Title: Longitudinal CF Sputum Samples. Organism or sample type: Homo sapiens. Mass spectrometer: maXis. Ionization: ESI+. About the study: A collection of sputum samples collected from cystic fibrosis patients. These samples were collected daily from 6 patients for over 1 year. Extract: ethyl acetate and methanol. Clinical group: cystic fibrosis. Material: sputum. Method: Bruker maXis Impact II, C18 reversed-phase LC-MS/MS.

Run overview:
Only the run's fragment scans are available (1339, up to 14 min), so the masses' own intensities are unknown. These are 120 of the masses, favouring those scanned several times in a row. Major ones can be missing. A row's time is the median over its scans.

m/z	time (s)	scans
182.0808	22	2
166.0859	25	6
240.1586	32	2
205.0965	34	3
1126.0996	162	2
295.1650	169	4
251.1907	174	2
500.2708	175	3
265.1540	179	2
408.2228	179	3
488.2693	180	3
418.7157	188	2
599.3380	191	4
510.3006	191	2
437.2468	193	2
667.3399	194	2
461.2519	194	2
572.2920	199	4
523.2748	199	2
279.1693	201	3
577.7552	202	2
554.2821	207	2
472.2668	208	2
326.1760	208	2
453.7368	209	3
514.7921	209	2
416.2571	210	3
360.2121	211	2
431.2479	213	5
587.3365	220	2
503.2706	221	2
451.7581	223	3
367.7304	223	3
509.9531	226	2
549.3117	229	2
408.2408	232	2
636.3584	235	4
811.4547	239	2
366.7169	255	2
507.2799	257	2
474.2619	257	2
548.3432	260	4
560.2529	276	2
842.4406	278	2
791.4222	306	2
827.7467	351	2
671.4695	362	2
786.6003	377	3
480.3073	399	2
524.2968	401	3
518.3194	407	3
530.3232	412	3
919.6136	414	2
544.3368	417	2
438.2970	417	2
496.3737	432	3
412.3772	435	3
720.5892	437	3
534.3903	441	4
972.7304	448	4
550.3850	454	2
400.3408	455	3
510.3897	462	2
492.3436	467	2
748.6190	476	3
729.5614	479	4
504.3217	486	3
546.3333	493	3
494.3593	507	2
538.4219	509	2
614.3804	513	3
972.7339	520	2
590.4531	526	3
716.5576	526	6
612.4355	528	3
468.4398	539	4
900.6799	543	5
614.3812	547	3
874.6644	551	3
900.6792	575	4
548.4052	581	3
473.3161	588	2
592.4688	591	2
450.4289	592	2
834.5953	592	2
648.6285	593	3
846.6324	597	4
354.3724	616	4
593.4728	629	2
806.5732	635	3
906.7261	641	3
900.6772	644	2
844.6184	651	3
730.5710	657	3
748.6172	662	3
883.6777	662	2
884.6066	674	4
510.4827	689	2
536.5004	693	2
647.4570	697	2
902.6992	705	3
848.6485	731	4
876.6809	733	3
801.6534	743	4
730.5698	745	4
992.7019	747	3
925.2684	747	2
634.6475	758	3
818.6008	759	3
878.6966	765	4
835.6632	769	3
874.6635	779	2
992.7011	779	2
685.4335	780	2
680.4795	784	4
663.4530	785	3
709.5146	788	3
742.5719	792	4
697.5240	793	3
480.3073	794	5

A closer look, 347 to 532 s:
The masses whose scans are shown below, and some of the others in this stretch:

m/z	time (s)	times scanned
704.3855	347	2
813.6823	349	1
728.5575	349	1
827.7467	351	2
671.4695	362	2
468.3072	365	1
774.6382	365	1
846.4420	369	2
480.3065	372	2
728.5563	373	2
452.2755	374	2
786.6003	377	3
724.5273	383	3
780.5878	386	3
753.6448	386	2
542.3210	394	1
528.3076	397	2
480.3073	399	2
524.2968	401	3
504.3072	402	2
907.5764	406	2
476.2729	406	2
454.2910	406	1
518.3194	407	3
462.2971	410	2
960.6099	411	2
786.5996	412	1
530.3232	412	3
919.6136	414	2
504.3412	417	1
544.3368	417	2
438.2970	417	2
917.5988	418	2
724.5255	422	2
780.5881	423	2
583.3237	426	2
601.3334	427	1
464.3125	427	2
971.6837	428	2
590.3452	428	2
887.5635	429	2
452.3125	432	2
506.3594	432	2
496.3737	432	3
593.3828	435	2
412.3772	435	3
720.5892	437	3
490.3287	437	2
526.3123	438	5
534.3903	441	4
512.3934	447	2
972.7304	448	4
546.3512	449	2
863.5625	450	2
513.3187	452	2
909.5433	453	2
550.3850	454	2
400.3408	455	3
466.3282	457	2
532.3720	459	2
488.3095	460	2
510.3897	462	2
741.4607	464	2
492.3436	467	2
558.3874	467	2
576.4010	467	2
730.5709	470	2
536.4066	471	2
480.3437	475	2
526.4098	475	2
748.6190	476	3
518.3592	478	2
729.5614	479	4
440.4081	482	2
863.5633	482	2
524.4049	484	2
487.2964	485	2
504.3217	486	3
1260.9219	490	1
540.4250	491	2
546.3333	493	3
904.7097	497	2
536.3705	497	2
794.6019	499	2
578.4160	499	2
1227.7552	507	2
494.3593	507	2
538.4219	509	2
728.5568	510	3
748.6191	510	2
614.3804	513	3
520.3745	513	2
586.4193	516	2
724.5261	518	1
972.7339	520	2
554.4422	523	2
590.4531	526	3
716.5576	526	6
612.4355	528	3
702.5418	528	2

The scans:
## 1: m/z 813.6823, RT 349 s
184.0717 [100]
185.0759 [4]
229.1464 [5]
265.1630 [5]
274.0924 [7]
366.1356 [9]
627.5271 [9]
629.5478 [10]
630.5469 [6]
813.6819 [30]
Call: sphingomyelin; SM 42:2;O2; C47H93N2O6P; [M+H]+. Only the total of carbons and double bonds is known.

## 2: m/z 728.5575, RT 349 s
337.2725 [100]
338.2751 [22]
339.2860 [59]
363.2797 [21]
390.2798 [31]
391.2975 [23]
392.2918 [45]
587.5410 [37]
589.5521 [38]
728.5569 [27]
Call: Ion formula C41H79NO7P+; adduct and structure open. Confidence 0.98. Likely class: Glycerophospholipids.
Peak formulas, by exact mass:
- 728.5569 C41H79NO7P+ precursor
- 589.5521 C39H73O3+ loss of C2H6NO4P
- 587.5410 C39H71O3+ loss of C2H8NO4P
- 392.2918 C20H43NO4P+
- 390.2798 C27H36NO+
- 337.2725 C21H37O3+

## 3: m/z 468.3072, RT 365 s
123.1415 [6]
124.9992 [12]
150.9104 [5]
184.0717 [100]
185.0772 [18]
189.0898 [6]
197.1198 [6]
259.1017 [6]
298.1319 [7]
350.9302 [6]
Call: Lipid: LPC 14:0 (C22H46NO7P, [M+H]+).
Peak formulas, by exact mass:
- 189.0898 C12H13O2+
- 124.9992 C2H6O4P+

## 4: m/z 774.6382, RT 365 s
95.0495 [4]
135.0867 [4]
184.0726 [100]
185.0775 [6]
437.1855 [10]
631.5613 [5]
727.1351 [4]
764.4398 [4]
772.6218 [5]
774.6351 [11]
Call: Lipid: PC O-36:1 (C44H88NO7P, [M+H]+).
Peak formulas, by exact mass:
- 774.6351 C44H89NO7P+ precursor
- 95.0495 C6H7O+

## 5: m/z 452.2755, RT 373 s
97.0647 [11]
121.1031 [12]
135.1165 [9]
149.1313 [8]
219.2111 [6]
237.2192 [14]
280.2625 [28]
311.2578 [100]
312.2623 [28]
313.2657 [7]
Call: [M+H]+ of LPE 16:1, C21H42NO7P (rule-based lipid annotation). Double-bond position and branching are not determined.
Peak formulas, by exact mass:
- 311.2578 C19H35O3+ loss of C2H8NO4P
- 280.2625 C18H34NO+ loss of C3H9O6P
- 219.2111 C16H27+
- 149.1313 C11H17+
- 135.1165 C10H15+
- 97.0647 C6H9O+

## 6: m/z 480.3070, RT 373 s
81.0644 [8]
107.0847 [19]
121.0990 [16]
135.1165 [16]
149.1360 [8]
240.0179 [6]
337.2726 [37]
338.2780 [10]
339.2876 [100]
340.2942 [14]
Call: Level 3: LPE 18:1 | C23H46NO7P | [M+H]+.
Peak formulas, by exact mass:
- 339.2876 C21H39O3+ loss of C2H8NO4P
- 337.2726 C21H37O3+
- 135.1165 C10H15+
- 107.0847 C8H11+

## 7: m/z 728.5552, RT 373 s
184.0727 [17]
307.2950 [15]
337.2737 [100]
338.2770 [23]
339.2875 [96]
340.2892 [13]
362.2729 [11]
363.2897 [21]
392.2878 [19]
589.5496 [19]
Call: Ion formula C41H79NO7P+; adduct and structure open. Confidence 0.98. Likely class: Glycerophospholipids.
Peak formulas, by exact mass:
- 363.2897 C23H39O3+
- 339.2875 C21H39O3+
- 337.2737 C21H37O3+

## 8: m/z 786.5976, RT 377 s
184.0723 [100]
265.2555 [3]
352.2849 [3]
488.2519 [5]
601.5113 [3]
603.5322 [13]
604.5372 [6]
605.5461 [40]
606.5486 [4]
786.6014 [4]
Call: Lipid: PC 36:2 (C44H84NO8P, [M+H]+).
Peak formulas, by exact mass:
- 786.6014 C44H85NO8P+ precursor
- 603.5322 C39H71O4+ loss of C5H14NO4P

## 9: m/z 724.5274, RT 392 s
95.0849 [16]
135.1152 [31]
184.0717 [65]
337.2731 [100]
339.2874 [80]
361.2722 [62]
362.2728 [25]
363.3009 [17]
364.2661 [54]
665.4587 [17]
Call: Tentative composition C41H75NO7P+. Confidence 0.75. Likely class: Glycerophospholipids.
Peak formulas, by exact mass:
- 363.3009 C20H44O3P+
- 361.2722 C23H37O3+
- 339.2874 C21H39O3+
- 337.2731 C21H37O3+
- 95.0849 C7H11+

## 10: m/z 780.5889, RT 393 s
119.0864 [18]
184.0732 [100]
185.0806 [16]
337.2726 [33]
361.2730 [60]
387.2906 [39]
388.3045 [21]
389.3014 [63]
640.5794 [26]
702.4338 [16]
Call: Tentative composition C45H83NO7P+. Confidence 0.83. Likely class: Glycerophospholipids.
Peak formulas, by exact mass:
- 640.5794 C39H79NO3P+ loss of C6H4O4
- 387.2906 C28H37N+•
- 361.2730 C23H37O3+
- 337.2726 C21H37O3+
- 185.0806 C9H13O4+

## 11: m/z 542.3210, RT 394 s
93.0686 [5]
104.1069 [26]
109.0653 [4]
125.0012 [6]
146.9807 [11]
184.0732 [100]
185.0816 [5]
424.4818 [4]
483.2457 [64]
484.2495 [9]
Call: Ion formula C26H50NNaO7P+; adduct and structure open. Confidence 0.97. Likely class: Glycerophospholipids.
Peak formulas, by exact mass:
- 483.2457 C23H41NaO7P+ loss of C3H9N
- 146.9807 C2H5NaO4P+
- 109.0653 C7H9O+
- 104.1069 C5H14NO+

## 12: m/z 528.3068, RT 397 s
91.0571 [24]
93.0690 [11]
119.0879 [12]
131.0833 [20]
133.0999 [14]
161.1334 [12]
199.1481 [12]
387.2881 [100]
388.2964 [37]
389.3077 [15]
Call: LPE 22:5, C27H46NO7P, [M+H]+; lysophosphatidylethanolamine by its class-specific fragments. The chain is known only by its carbons and double bonds.
Peak formulas, by exact mass:
- 388.2964 C21H43NO3P+ loss of C6H4O4
- 387.2881 C25H39O3+ loss of C2H8NO4P
- 199.1481 C15H19+
- 133.0999 C10H13+
- 93.0690 C7H9+

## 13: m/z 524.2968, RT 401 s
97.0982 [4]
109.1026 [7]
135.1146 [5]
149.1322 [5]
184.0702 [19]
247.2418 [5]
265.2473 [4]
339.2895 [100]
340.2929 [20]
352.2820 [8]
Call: Ion formula C24H47NO9P+; adduct and structure open. Confidence 0.98. Likely class: Glycerophospholipids. This scan alone may not settle the call.
Peak formulas, by exact mass:
- 339.2895 C21H39O3+ loss of C3H8NO6P
- 247.2418 C18H31+
- 149.1322 C11H17+

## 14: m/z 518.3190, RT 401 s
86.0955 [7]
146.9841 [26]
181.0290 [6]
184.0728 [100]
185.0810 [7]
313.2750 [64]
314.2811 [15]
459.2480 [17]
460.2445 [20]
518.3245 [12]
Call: Ion formula C24H50NNaO7P+; adduct and structure open. Confidence 1.00. Likely class: Glycerophospholipids.
Peak formulas, by exact mass:
- 518.3245 C24H50NNaO7P+ precursor
- 460.2445 C20H40NNaO7P+ loss of C4H10
- 459.2480 C21H41NaO7P+ loss of C3H9N
- 313.2750 C22H35N+•
- 185.0810 C9H13O4+
- 146.9841 C4H4O4P+
- 86.0955 C5H12N+

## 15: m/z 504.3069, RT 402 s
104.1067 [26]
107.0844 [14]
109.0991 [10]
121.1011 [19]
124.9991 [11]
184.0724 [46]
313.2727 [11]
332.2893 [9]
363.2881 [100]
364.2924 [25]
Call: Ion formula C25H47NO7P+; adduct and structure open. Confidence 0.99. Likely class: Glycerophospholipids.
Peak formulas, by exact mass:
- 363.2881 C23H39O3+ loss of C2H8NO4P
- 313.2727 C19H37O3+ loss of C6H10NO4P
- 124.9991 C2H6O4P+
- 121.1011 C9H13+
- 107.0844 C8H11+
- 104.1067 C5H14NO+

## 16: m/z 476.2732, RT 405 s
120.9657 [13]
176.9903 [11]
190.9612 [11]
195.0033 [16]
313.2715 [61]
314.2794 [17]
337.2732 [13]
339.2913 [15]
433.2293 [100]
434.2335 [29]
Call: Tentatively the lipid LPE 16:0 (C21H44NO7P, [M+Na]+).

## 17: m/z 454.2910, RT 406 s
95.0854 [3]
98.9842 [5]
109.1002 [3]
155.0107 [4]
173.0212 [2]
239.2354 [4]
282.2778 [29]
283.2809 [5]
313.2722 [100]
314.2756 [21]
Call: Appears at about the same time as scan 16, and the two masses fit one molecule, C21H44NO7P, as [M+Na]+ there and [M+H]+ here. Fragments are those of a lysophosphatidylethanolamine. Mass fits LPE 16:0, C21H44NO7P, as [M+H]+.
Peak formulas, by exact mass:
- 313.2722 C19H37O3+ loss of C2H8NO4P
- 282.2778 C18H36NO+ loss of C3H9O6P
- 98.9842 H4O4P+

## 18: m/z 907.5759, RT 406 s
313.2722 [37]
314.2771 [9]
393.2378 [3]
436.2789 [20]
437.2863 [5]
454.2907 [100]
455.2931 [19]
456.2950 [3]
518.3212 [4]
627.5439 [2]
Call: Appears at about the same time as scan 17, and the two masses fit one molecule, C21H44NO7P, as [M+H]+ there and [2M+H]+ here. That would make the ion C42H89N2O14P2+.
Peak formulas, by exact mass:
- 454.2907 C21H45NO7P+
- 437.2863 C20H41N2O8+
- 313.2722 C19H37O3+

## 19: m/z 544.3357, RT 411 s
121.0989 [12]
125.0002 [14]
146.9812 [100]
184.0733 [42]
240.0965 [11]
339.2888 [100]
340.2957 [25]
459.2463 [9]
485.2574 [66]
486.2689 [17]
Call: Tentatively the lipid LPC 18:1 (C26H52NO7P, [M+Na]+). Confidence 0.58.
Peak formulas, by exact mass:
- 459.2463 C21H41NaO7P+ loss of C5H11N
- 339.2888 C21H39O3+
- 146.9812 C2H5NaO4P+

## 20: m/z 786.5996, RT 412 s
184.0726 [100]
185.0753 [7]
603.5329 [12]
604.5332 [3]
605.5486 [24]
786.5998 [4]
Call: Fragments are those of a phosphatidylcholine. Mass fits PC 36:2, C44H84NO8P, as [M+H]+. Only the total of carbons and double bonds is known.
Peak formulas, by exact mass:
- 786.5998 C44H85NO8P+ precursor
- 605.5486 C39H73O4+ loss of C5H12NO4P
- 603.5329 C39H71O4+ loss of C5H14NO4P

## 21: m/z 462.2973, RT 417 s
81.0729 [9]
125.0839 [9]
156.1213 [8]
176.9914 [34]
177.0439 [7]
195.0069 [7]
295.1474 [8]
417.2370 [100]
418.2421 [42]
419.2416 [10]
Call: Tentative composition C23H45NO6P+. Another ion of the same compound would help confirm this.

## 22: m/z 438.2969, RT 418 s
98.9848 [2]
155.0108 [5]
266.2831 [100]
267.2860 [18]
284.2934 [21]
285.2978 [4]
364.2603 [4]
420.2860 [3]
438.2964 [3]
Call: [M+H]+ of LPE O-16:1, C21H44NO6P; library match, given at the level the spectrum supports. Belongs to ether lysophosphatidylethanolamine.
Peak formulas, by exact mass:
- 438.2964 C21H45NO6P+ precursor
- 420.2860 C21H43NO5P+ loss of H2O
- 364.2603 C18H39NO4P+ loss of C3H6O2
- 284.2934 C18H38NO+ loss of C3H7O5P
- 266.2831 C18H36N+ loss of C3H9O6P
- 155.0108 C3H8O5P+
- 98.9848 H4O4P+

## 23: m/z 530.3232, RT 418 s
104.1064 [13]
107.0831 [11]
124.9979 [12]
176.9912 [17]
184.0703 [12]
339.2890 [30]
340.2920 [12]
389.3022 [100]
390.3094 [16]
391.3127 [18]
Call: Ion formula C27H49NO7P+; adduct and structure open.

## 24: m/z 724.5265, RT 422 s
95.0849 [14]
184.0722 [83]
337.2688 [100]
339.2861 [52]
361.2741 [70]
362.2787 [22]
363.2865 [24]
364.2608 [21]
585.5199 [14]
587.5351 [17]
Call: Ion formula C41H75NO7P+; adduct and structure open. This scan alone may not settle the call.

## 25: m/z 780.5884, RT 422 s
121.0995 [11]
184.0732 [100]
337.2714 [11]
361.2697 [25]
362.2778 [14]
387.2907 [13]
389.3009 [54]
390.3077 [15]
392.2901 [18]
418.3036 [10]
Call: Tentative composition C45H83NO7P+. Confidence 0.85. Likely class: Glycerophospholipids. This scan alone may not settle the call.
Peak formulas, by exact mass:
- 392.2901 C20H43NO4P+
- 387.2907 C28H37N+•

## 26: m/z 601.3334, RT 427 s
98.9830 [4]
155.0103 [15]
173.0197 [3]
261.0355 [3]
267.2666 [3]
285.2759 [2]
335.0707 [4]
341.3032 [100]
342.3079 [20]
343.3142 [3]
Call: Tentatively the lipid LPI 18:0 (C27H53O12P, [M+H]+). Confidence 0.70.
Peak formulas, by exact mass:
- 341.3032 C21H41O3+
- 155.0103 C3H8O5P+
- 98.9830 H4O4P+

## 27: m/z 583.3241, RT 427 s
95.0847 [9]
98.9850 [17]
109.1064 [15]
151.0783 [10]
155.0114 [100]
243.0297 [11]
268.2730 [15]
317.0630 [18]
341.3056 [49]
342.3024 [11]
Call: Appears at about the same time as scan 26, and the two masses fit one molecule, C27H53O12P, as [M+H]+ there and [M+H-H2O]+ here. From this scan alone: Tentative composition C32H48NaO8+. This scan alone may not settle the call.

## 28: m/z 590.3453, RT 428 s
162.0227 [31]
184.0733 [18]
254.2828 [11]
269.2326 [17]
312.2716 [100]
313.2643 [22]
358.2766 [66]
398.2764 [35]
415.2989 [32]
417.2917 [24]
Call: Ion C28H52N3O8S+, likely [M+H]+ of C28H51N3O8S; structure open. Confidence 0.88.
Peak formulas, by exact mass:
- 417.2917 C25H41N2OS+
- 415.2989 C22H43N2O3S+ loss of C6H9NO5
- 398.2764 C21H38N2O5+•
- 358.2766 C20H40NO2S+
- 313.2643 C21H33N2+
- 312.2716 C19H38NS+
- 254.2828 C17H36N+

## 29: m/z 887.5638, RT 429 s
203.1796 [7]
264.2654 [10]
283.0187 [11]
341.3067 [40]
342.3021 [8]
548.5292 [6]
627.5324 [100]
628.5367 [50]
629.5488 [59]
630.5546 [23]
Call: Tentatively the lipid PI 38:4 (C47H83O13P, [M+H]+). Confidence 0.52.
Peak formulas, by exact mass:
- 629.5488 C41H73O4+
- 627.5324 C41H71O4+
- 203.1796 C15H23+

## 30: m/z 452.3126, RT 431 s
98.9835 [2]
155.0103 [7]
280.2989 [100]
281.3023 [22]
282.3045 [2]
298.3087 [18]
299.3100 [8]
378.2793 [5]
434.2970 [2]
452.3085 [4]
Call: Tentatively the lipid LPE O-17:1 (C22H46NO6P, [M+H]+). Confidence 0.63.
Peak formulas, by exact mass:
- 452.3085 C22H47NO6P+ precursor
- 298.3087 C19H40NO+ loss of C3H7O5P
- 280.2989 C19H38N+ loss of C3H9O6P
- 155.0103 C3H8O5P+

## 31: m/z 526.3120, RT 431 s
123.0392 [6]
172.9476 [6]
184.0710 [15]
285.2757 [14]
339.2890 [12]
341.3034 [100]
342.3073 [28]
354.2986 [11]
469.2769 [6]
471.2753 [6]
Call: Probably LPS 18:0, C24H48NO9P, as [M+H]+. Confidence 0.75.
Peak formulas, by exact mass:
- 354.2986 C21H40NO3+ loss of C3H9O6P
- 341.3034 C21H41O3+ loss of C3H8NO6P
- 339.2890 C21H39O3+ loss of C3H10NO6P

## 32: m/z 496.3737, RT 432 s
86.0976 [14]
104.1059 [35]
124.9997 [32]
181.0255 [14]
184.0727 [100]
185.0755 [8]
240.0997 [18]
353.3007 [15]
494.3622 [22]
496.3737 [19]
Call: Ion C25H55NO6P+, likely [M+H]+ of C25H54NO6P; structure open. Confidence 0.81. Likely class: Glycerophospholipids. This scan alone may not settle the call.
Peak formulas, by exact mass:
- 496.3737 C25H55NO6P+ precursor
- 240.0997 C8H19NO5P+
- 181.0255 C5H10O5P+
- 124.9997 C2H6O4P+
- 104.1059 C5H14NO+
Possible structures for C25H54NO6P [M+H]+ (probability):
- 1-O-Hexadecyl-2-O-methyl-rac-glycero-3-phosphocholine, CCCCCCCCCCCCCCCCOCC(COP(=O)([O-])OCC[N+](C)(C)C)OC 0.18
- 1-O-hexadecyl-2-C-methyl-3-phosphatidylcholine, CCCCCCCCCCCCCCCCOCC(C)(O)COP(=O)([O-])OCC[N+](C)(C)C 0.05
- not listed 0.77

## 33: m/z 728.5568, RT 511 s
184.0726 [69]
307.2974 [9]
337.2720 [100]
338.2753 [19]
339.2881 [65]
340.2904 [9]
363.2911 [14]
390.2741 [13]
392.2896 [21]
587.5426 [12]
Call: Ion formula C41H79NO7P+; adduct and structure open. Confidence 1.00. Likely class: Glycerophospholipids.
Peak formulas, by exact mass:
- 392.2896 C24H40O4+•
- 390.2741 C24H38O4+•
- 363.2911 C26H37N+•
- 339.2881 C21H39O3+
- 337.2720 C21H37O3+

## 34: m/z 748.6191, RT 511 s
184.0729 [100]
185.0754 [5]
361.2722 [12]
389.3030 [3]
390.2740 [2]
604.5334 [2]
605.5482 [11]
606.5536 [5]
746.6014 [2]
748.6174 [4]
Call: ether phosphatidylcholine; PC O-34:0; C42H86NO7P; [M+H]+.
Peak formulas, by exact mass:
- 748.6174 C42H87NO7P+ precursor
- 605.5482 C39H73O4+
- 361.2722 C23H37O3+

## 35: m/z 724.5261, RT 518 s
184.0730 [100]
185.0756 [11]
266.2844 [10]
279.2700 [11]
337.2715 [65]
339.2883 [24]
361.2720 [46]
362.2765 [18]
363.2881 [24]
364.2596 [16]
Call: Ion formula C41H75NO7P+; adduct and structure open. Confidence 0.94. Likely class: Glycerophospholipids.
Peak formulas, by exact mass:
- 364.2596 C18H39NO4P+
- 363.2881 C23H39O3+
- 361.2720 C23H37O3+
- 339.2883 C21H39O3+
- 337.2715 C21H37O3+
- 266.2844 C18H36N+

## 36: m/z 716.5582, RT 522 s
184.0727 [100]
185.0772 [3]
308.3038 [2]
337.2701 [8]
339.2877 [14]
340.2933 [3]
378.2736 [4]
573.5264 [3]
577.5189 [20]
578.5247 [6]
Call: Lipid: PC O-32:2 (C40H78NO7P, [M+H]+).
Peak formulas, by exact mass:
- 577.5189 C37H69O4+ loss of C3H10NO3P
- 339.2877 C21H39O3+

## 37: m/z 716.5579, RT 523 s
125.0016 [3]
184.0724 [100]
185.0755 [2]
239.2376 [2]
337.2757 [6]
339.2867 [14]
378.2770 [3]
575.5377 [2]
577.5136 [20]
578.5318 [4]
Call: Level 3: PC O-32:2 | C40H78NO7P | [M+H]+.

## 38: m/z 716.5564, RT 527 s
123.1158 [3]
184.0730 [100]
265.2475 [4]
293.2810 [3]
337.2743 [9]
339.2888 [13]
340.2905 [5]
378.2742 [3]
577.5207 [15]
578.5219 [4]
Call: Level 3: PC O-32:2 | C40H78NO7P | [M+H]+.
Peak formulas, by exact mass:
- 339.2888 C21H39O3+
- 337.2743 C21H37O3+

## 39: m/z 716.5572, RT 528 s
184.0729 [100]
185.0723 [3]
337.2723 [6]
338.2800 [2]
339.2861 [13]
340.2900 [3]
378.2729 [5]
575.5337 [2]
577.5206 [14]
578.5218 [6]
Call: Lipid: PC O-32:2 (C40H78NO7P, [M+H]+).
Peak formulas, by exact mass:
- 337.2723 C21H37O3+

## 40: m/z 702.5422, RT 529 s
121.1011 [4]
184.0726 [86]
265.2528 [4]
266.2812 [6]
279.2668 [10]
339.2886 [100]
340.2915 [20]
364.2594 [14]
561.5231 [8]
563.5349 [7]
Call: Ion formula C39H77NO7P+; adduct and structure open. Confidence 1.00. Likely class: Glycerophospholipids.
Peak formulas, by exact mass:
- 561.5231 C37H69O3+ loss of C2H8NO4P
- 364.2594 C18H39NO4P+
- 339.2886 C21H39O3+
- 279.2668 C19H35O+
- 265.2528 C18H33O+
- 121.1011 C9H13+

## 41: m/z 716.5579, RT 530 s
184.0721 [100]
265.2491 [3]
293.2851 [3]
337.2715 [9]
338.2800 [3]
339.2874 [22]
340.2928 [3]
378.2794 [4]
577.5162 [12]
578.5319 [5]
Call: Lipid: PC O-32:2 (C40H78NO7P, [M+H]+). Sum composition; the individual chains are not resolved.
Peak formulas, by exact mass:
- 577.5162 C37H69O4+ loss of C3H10NO3P
- 339.2874 C21H39O3+
- 337.2715 C21H37O3+

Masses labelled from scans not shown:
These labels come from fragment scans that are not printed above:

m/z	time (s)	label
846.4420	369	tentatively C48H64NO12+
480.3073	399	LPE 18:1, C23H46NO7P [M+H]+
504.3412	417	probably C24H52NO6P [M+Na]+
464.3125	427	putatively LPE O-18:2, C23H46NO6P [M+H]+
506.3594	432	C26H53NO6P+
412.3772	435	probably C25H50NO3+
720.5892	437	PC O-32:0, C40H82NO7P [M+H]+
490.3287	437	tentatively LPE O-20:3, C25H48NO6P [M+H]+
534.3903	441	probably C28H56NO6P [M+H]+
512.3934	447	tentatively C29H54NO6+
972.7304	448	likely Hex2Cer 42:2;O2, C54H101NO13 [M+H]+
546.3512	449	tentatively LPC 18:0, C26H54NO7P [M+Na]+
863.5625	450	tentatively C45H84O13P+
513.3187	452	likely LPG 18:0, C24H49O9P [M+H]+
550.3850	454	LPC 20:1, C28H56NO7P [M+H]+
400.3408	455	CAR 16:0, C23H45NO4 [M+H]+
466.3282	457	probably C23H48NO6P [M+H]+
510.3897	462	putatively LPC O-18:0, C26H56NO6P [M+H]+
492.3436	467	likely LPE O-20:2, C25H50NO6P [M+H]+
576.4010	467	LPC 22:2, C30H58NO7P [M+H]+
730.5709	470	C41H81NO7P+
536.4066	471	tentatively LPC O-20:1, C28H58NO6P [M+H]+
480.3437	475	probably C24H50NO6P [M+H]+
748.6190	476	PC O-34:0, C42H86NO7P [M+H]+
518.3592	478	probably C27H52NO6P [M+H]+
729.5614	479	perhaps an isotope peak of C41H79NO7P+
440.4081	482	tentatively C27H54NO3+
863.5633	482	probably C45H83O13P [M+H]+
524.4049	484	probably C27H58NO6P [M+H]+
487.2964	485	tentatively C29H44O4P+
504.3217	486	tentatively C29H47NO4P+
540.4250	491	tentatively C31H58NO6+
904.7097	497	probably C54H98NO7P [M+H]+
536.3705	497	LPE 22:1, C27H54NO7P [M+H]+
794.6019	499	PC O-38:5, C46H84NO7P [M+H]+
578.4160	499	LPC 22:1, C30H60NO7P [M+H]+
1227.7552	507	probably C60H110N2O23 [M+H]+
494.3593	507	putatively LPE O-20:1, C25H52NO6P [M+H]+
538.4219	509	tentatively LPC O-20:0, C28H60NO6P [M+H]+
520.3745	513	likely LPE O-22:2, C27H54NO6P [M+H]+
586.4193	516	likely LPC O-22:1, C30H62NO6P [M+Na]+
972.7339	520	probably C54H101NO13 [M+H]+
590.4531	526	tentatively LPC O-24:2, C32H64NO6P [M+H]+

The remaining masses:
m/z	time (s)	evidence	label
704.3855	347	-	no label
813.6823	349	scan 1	SM 42:2;O2, C47H93N2O6P [M+H]+
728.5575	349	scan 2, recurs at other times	C41H79NO7P+ (perhaps background, or a peak's tail)
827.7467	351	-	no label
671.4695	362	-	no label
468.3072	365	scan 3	LPC 14:0, C22H46NO7P [M+H]+
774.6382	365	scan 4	PC O-36:1, C44H88NO7P [M+H]+
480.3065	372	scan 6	LPE 18:1, C23H46NO7P [M+H]+
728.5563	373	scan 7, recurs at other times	C41H79NO7P+ (perhaps background, or a peak's tail)
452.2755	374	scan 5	LPE 16:1, C21H42NO7P [M+H]+
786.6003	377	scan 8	PC 36:2, C44H84NO8P [M+H]+
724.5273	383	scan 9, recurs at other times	tentatively C41H75NO7P+ (perhaps background, or a peak's tail)
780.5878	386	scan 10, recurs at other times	tentatively C45H83NO7P+ (perhaps background, or a peak's tail)
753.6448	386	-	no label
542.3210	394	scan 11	C26H50NNaO7P+
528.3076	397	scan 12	LPE 22:5, C27H46NO7P [M+H]+
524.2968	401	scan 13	probably C24H47NO9P+
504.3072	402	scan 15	C25H47NO7P+
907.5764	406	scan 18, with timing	probably [2M+H]+ of the molecule that gives 454.2910 (LPE 16:0)
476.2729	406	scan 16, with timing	probably [M+Na]+ of the molecule that gives 454.2910 (LPE 16:0)
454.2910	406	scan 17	LPE 16:0, C21H44NO7P [M+H]+
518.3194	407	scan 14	C24H50NNaO7P+
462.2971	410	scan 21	tentatively C23H45NO6P+
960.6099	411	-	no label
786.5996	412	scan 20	PC 36:2, C44H84NO8P [M+H]+
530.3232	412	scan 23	probably C27H49NO7P+
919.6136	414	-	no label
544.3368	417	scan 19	tentatively LPC 18:1, C26H52NO7P [M+Na]+
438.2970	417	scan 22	putatively LPE O-16:1, C21H44NO6P [M+H]+
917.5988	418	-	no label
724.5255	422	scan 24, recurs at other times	probably C41H75NO7P+ (perhaps background, or a peak's tail)
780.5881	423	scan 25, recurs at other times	tentatively C45H83NO7P+ (perhaps background, or a peak's tail)
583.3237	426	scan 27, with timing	tentatively C32H48NaO8+, though it may just be [M+H-H2O]+ of the molecule that gives 601.3334 (tentatively LPI 18:0)
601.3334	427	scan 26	tentatively LPI 18:0, C27H53O12P [M+H]+
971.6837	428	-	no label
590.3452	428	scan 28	probably C28H51N3O8S [M+H]+
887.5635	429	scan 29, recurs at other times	tentatively PI 38:4, C47H83O13P [M+H]+ (perhaps background, or a peak's tail)
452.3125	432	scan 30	tentatively LPE O-17:1, C22H46NO6P [M+H]+
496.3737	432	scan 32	probably C25H54NO6P [M+H]+
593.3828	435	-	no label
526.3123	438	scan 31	likely LPS 18:0, C24H48NO9P [M+H]+
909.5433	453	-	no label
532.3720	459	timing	probably [M+Na]+ of the molecule that gives 510.3897 (putatively LPC O-18:0)
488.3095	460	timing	probably [M+Na]+ of the molecule that gives 466.3282 (C23H48NO6P)
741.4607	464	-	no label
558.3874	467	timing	probably [M+Na]+ of the molecule that gives 536.4066 (tentatively LPC O-20:1)
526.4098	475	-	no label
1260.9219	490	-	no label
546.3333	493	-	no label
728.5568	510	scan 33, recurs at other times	C41H79NO7P+ (perhaps background, or a peak's tail)
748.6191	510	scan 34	PC O-34:0, C42H86NO7P [M+H]+
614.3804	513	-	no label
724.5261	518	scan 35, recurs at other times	C41H75NO7P+ (perhaps background, or a peak's tail)
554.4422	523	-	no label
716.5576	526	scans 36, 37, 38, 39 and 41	PC O-32:2, C40H78NO7P [M+H]+
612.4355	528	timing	probably [M+Na]+ of the molecule that gives 590.4531 (tentatively LPC O-24:2)
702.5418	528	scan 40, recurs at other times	C39H77NO7P+ (perhaps background, or a peak's tail)

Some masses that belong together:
- At 406 s, 3 masses probably come from one molecule, LPE 16:0 (C21H44NO7P): 454.2910 [M+H]+, 476.2729 [M+Na]+ and 907.5764 [2M+H]+.
- At 457 s, 2 masses probably come from one molecule, C23H48NO6P: 466.3282 [M+H]+ and 488.3095 [M+Na]+.
- At 462 s, 2 masses probably come from one molecule, putatively LPC O-18:0 (C26H56NO6P): 510.3897 [M+H]+ and 532.3720 [M+Na]+.
- At 471 s, 2 masses probably come from one molecule, tentatively LPC O-20:1 (C28H58NO6P): 536.4066 [M+H]+ and 558.3874 [M+Na]+.
- At 526 s, 2 masses probably come from one molecule, tentatively LPC O-24:2 (C32H64NO6P): 590.4531 [M+H]+ and 612.4355 [M+Na]+.